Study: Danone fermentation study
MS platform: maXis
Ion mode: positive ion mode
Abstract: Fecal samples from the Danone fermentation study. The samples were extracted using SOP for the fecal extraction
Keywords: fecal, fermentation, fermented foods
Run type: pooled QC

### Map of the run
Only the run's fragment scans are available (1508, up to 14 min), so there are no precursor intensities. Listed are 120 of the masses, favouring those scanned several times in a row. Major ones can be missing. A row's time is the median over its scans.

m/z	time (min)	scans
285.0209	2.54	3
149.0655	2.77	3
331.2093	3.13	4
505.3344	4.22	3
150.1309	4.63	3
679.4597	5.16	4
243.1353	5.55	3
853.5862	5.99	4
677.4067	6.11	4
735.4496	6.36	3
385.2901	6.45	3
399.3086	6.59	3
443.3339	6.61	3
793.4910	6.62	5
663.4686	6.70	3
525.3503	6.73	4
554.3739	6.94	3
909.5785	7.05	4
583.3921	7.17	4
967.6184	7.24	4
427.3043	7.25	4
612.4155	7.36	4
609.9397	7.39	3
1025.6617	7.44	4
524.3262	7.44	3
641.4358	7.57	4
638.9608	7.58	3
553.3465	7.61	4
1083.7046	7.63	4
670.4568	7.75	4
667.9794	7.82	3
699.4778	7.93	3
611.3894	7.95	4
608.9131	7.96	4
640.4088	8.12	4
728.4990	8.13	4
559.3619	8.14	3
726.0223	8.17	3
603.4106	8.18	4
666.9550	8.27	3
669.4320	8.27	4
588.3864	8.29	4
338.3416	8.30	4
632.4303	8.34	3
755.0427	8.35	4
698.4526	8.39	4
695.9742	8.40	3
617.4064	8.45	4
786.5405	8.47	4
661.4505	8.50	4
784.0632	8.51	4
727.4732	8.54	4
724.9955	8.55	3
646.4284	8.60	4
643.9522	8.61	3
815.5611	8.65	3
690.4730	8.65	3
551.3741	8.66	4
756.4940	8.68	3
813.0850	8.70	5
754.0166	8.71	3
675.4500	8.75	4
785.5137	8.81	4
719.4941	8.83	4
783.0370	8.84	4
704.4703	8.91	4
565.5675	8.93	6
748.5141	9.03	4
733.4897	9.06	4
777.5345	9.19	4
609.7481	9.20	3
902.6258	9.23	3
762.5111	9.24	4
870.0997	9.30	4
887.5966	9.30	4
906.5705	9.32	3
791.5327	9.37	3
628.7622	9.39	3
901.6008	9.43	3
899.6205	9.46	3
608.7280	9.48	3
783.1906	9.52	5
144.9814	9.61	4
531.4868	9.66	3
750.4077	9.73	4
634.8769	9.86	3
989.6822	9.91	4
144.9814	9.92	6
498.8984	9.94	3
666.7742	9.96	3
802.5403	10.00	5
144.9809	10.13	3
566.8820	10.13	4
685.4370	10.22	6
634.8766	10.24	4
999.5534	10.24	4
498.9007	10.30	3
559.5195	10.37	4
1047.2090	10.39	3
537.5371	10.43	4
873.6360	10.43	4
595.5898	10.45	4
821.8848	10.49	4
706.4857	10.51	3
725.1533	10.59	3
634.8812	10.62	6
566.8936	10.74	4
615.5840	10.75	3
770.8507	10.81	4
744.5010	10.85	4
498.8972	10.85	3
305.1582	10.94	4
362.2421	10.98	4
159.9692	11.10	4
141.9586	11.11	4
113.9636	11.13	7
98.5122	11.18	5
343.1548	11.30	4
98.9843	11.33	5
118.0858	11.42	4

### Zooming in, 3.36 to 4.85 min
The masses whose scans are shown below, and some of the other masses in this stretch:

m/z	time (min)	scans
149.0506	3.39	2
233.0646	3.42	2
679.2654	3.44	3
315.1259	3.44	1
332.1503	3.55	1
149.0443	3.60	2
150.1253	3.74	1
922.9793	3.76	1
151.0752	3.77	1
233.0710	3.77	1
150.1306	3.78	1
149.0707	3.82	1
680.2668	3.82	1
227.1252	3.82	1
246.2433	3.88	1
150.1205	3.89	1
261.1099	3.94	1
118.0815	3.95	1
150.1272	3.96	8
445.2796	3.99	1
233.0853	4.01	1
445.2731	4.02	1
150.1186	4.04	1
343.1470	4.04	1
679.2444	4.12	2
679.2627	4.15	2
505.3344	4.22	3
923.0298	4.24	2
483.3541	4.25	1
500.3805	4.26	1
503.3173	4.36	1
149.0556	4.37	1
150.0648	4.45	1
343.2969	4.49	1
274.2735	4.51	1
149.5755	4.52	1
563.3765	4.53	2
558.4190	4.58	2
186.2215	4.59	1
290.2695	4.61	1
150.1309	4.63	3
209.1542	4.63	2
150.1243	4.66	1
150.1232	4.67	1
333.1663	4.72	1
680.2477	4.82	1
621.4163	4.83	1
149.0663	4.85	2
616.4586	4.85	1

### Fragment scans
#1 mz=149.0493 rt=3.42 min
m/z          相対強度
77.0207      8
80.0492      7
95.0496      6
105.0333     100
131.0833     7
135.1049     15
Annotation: Low-mass fragments fit 95.0496 C6H7O+.

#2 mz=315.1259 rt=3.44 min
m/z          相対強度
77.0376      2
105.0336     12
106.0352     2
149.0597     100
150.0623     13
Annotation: Ranked ion formulas (unconfirmed): C18H20ClN2O+, score 0.65. Top candidate: [M+H]+ of C18H19ClN2O.

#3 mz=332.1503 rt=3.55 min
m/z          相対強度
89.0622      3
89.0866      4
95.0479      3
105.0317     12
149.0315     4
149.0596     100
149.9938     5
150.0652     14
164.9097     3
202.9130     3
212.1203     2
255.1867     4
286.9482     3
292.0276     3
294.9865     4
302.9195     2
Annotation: [M+NH4]+ of C18H18O5; best candidate, uncertain: Diethylene glycol dibenzoate, O=C(OCCOCCOC(=O)c1ccccc1)c1ccccc1. This scan alone may not settle the call. (p = 0.69).
Fragment ions: 149.0596 C9H9O2+
Structure candidates for C18H18O5 [M+NH4]+, most likely first: 69% Diethylene glycol dibenzoate, O=C(OCCOCCOC(=O)c1ccccc1)c1ccccc1 | 31% something else

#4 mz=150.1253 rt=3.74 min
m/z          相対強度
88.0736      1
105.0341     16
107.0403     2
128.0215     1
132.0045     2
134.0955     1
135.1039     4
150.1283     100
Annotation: Ion formula probably C10H16N+.

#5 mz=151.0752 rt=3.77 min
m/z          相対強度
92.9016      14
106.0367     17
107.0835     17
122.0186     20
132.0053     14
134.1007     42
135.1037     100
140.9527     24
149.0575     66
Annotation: Likely formula C9H10O2 ([M+H]+, ion C9H11O2+).

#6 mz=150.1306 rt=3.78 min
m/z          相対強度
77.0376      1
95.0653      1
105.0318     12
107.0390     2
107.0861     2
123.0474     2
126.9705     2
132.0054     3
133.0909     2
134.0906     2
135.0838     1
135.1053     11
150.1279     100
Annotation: Ion formula probably C10H16N+.

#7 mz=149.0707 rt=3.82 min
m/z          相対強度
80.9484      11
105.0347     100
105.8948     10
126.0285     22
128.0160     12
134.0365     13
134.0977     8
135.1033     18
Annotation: Composition C8H9N2O+; not identified further. This scan alone may not settle the call.

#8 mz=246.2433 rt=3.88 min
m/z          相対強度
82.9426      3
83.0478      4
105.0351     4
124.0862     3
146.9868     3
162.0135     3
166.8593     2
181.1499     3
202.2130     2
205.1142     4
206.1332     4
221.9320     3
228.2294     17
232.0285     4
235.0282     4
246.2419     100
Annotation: Composition C14H32NO2+; not identified further. This scan alone may not settle the call.

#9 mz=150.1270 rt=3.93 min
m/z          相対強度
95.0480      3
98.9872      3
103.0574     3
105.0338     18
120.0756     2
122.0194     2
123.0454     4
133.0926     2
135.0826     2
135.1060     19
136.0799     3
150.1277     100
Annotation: Composition C10H16N+; not identified further. This scan alone may not settle the call.

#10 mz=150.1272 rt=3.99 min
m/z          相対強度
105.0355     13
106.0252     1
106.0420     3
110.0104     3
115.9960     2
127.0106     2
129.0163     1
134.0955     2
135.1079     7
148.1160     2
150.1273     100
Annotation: Ion formula probably C10H16N+. This scan alone may not settle the call.

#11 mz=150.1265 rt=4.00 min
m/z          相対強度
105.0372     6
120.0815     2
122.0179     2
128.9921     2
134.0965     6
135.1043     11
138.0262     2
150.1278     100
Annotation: Ion formula probably C10H16N+. (p = 0.90).
Fragment ions: 120.0815 C8H10N+ (loss of C2H6) | 134.0965 C9H12N+ (loss of CH4) | 135.1043 C9H13N+• | 150.1278 C10H16N+ precursor

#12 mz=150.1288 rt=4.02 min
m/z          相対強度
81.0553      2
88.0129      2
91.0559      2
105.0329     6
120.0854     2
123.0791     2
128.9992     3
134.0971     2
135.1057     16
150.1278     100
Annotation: Precursor loses C3H9N to 91.0559. Low-mass fragments fit 134.0971 C9H12N+.

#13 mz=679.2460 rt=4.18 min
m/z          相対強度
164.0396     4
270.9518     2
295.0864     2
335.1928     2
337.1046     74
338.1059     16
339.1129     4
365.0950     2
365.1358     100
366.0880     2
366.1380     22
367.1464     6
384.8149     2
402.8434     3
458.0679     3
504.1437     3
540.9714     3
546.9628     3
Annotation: Ion formula probably C35H35N8O5S+. This scan alone may not settle the call. (p = 0.72).
Structure candidates for C35H34N8O5S [M+H]+, most likely first: 13% [C-]#[N+]C(=Cc1cc2c(s1)-c1ccc(N(C)CCOC(=O)NCc3ccc(COc4nc(N)nc5nc[nH]c45)cc3)cc1C2(C)C)C(=O)OC | 6% COC(=O)C(C#N)=Cc1cc2c(s1)-c1ccc(N(C)CCOC(=O)NCc3ccc(COc4nc(N)nc5nc[nH]c45)cc3)cc1C2(C)C | 81% something else

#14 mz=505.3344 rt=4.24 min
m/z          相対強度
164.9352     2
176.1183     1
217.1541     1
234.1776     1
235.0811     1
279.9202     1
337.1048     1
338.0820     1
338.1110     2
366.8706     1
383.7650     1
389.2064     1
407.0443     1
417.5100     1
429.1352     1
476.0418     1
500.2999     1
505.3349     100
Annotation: Ion formula probably C24H50NaO9+. Another ion of the same compound would help confirm this.

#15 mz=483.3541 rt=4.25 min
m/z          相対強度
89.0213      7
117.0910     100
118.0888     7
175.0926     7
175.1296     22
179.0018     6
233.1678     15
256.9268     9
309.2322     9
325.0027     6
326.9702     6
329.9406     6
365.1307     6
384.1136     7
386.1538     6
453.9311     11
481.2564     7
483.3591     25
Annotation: [M+H]+ of C24H50O9, probably PPG (8), CC(O)COC(C)COC(C)COC(C)COC(C)COC(C)COC(C)COC(C)CO. (p = 0.79). Class: Organooxygen compounds.
Fragment ions: 117.0910 C6H13O2+
Structure candidates for C24H50O9 [M+H]+, most likely first: 79% PPG (8), CC(O)COC(C)COC(C)COC(C)COC(C)COC(C)COC(C)COC(C)CO | 21% something else

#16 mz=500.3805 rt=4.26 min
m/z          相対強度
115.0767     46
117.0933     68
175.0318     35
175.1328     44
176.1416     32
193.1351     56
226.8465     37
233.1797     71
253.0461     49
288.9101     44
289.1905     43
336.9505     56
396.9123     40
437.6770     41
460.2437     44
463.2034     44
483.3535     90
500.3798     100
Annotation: Elutes with scan 15, and together they fit one molecule, C24H50O9, as [M+H]+ there and [M+NH4]+ here. The ion is then C24H54NO9+.

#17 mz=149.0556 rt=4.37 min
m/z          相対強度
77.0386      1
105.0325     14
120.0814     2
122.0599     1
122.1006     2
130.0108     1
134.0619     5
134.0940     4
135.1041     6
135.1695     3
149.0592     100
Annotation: No confident match or formula.

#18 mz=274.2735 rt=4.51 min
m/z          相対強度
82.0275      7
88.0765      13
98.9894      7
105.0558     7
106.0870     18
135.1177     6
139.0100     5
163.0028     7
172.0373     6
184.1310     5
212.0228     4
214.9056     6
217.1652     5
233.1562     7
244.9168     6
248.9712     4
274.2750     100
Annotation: Composition C16H36NO2+; not identified further.

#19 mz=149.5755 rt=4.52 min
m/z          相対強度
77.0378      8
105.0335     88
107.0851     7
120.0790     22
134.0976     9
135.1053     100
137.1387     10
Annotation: No confident match or formula.

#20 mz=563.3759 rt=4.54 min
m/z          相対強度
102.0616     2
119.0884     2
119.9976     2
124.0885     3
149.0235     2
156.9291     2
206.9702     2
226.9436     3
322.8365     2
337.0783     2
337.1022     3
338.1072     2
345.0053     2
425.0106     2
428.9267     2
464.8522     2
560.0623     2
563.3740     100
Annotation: Ion formula probably C27H56NaO10+. Another ion of the same compound would help confirm this.

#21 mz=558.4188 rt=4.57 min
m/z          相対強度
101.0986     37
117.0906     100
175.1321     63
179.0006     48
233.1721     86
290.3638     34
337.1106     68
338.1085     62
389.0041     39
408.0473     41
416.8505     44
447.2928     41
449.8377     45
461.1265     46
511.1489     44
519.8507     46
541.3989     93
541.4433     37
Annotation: Ion formula probably C27H60NO10+. This scan alone may not settle the call. Some main peaks are unassigned, so the spectrum may be mixed.

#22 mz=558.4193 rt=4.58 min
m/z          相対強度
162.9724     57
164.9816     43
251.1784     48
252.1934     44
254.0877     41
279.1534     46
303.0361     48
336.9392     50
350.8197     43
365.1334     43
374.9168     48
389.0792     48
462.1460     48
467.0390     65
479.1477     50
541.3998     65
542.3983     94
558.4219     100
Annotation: Ion formula probably C27H60NO10+. This scan alone may not settle the call. Some main peaks are unassigned, so the spectrum may be mixed.

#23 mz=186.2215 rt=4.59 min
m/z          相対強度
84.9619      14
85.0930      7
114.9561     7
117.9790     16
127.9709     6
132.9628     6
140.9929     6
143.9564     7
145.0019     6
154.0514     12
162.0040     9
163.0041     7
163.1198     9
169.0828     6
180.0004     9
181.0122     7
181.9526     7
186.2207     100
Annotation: Ion formula probably C12H28N+.

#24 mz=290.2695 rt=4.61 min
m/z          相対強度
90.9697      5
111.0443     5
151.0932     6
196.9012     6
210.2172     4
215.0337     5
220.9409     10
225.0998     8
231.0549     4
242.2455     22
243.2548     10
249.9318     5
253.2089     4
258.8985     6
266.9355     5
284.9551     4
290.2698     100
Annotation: Ion formula probably C16H36NO3+. This scan alone may not settle the call.

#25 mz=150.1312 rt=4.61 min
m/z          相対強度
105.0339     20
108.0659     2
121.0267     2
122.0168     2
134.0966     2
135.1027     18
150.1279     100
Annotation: Not annotated.

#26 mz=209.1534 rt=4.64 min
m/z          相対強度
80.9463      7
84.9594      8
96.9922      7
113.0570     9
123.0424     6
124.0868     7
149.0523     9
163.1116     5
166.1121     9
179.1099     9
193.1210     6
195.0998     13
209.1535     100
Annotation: Ion formula probably C13H21O2+. This scan alone may not settle the call.

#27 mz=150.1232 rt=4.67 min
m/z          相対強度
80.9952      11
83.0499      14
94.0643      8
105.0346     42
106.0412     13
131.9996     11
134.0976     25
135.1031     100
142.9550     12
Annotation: No annotation.

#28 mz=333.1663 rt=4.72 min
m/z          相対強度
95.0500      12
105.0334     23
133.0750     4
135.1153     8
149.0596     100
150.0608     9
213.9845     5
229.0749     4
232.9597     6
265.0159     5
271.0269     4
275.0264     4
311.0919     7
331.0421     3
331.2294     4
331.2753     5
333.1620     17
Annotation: Ion formula probably C17H26NaO5+. Another ion of the same compound would help confirm this. (p = 0.85).
Fragment ions: 95.0500 C6H7O+ | 105.0334 C7H5O+ | 149.0596 C9H9O2+

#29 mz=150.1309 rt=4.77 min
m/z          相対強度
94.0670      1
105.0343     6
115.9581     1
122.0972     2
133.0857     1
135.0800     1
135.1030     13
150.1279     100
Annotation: Precursor loses C4H8 to 94.0670.

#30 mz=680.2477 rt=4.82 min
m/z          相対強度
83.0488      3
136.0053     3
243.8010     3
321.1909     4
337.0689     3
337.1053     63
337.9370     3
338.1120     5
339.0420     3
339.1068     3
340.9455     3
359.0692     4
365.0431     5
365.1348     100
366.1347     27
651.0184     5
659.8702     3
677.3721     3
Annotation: Ion formula probably C35H35N8O5S+. The selected precursor is its M+1 isotope peak. (p = 0.73)

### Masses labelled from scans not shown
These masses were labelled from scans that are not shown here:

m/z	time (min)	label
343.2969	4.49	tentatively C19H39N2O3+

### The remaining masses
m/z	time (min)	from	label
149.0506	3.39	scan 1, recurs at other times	no label (perhaps background, or a peak's tail)
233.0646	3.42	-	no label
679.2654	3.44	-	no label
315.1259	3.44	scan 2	no label
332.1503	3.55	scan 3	tentatively Diethylene glycol dibenzoate, C18H18O5 [M+NH4]+, usually a lab contaminant
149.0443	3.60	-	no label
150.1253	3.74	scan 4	tentatively C10H16N+
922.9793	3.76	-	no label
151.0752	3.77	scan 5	probably C9H10O2 [M+H]+
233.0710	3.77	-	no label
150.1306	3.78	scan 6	tentatively C10H16N+
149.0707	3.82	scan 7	probably C8H9N2O+
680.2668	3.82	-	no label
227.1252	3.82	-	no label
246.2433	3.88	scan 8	probably C14H32NO2+
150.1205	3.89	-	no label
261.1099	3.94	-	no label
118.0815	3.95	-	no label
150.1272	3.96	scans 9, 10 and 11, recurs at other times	probably C10H16N+ (perhaps background, or a peak's tail)
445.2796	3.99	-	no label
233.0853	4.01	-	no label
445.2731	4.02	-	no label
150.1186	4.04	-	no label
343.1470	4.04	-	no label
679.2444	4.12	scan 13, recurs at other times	tentatively C35H35N8O5S+ (perhaps background, or a peak's tail)
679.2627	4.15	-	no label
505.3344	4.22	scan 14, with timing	probably [M+Na]+ of the molecule that gives 483.3541 (likely PPG (8)), usually a lab contaminant
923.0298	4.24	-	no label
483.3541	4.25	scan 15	likely PPG (8), C24H50O9 [M+H]+, usually a lab contaminant
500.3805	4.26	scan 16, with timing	probably [M+NH4]+ of the molecule that gives 483.3541 (likely PPG (8)), usually a lab contaminant
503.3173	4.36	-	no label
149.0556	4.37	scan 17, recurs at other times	no label (perhaps background, or a peak's tail)
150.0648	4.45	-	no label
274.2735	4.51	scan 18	probably C16H36NO2+
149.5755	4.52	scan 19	no label
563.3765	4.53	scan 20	tentatively C27H56NaO10+
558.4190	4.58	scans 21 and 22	tentatively C27H60NO10+ (the spectrum may be mixed)
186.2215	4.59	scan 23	tentatively C12H28N+
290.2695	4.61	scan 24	tentatively C16H36NO3+
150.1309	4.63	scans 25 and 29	no label
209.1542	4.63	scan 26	tentatively C13H21O2+
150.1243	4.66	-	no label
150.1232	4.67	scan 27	no label
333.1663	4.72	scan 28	tentatively C17H26NaO5+
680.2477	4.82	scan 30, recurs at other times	perhaps an isotope peak of C35H35N8O5S+ (perhaps background, or a peak's tail)
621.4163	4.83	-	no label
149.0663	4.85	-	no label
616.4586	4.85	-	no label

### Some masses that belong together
- At 4.25 min, 3 masses probably come from one molecule, likely PPG (8) (C24H50O9), usually a lab contaminant: 483.3541 [M+H]+, 505.3344 [M+Na]+ and 500.3805 [M+NH4]+.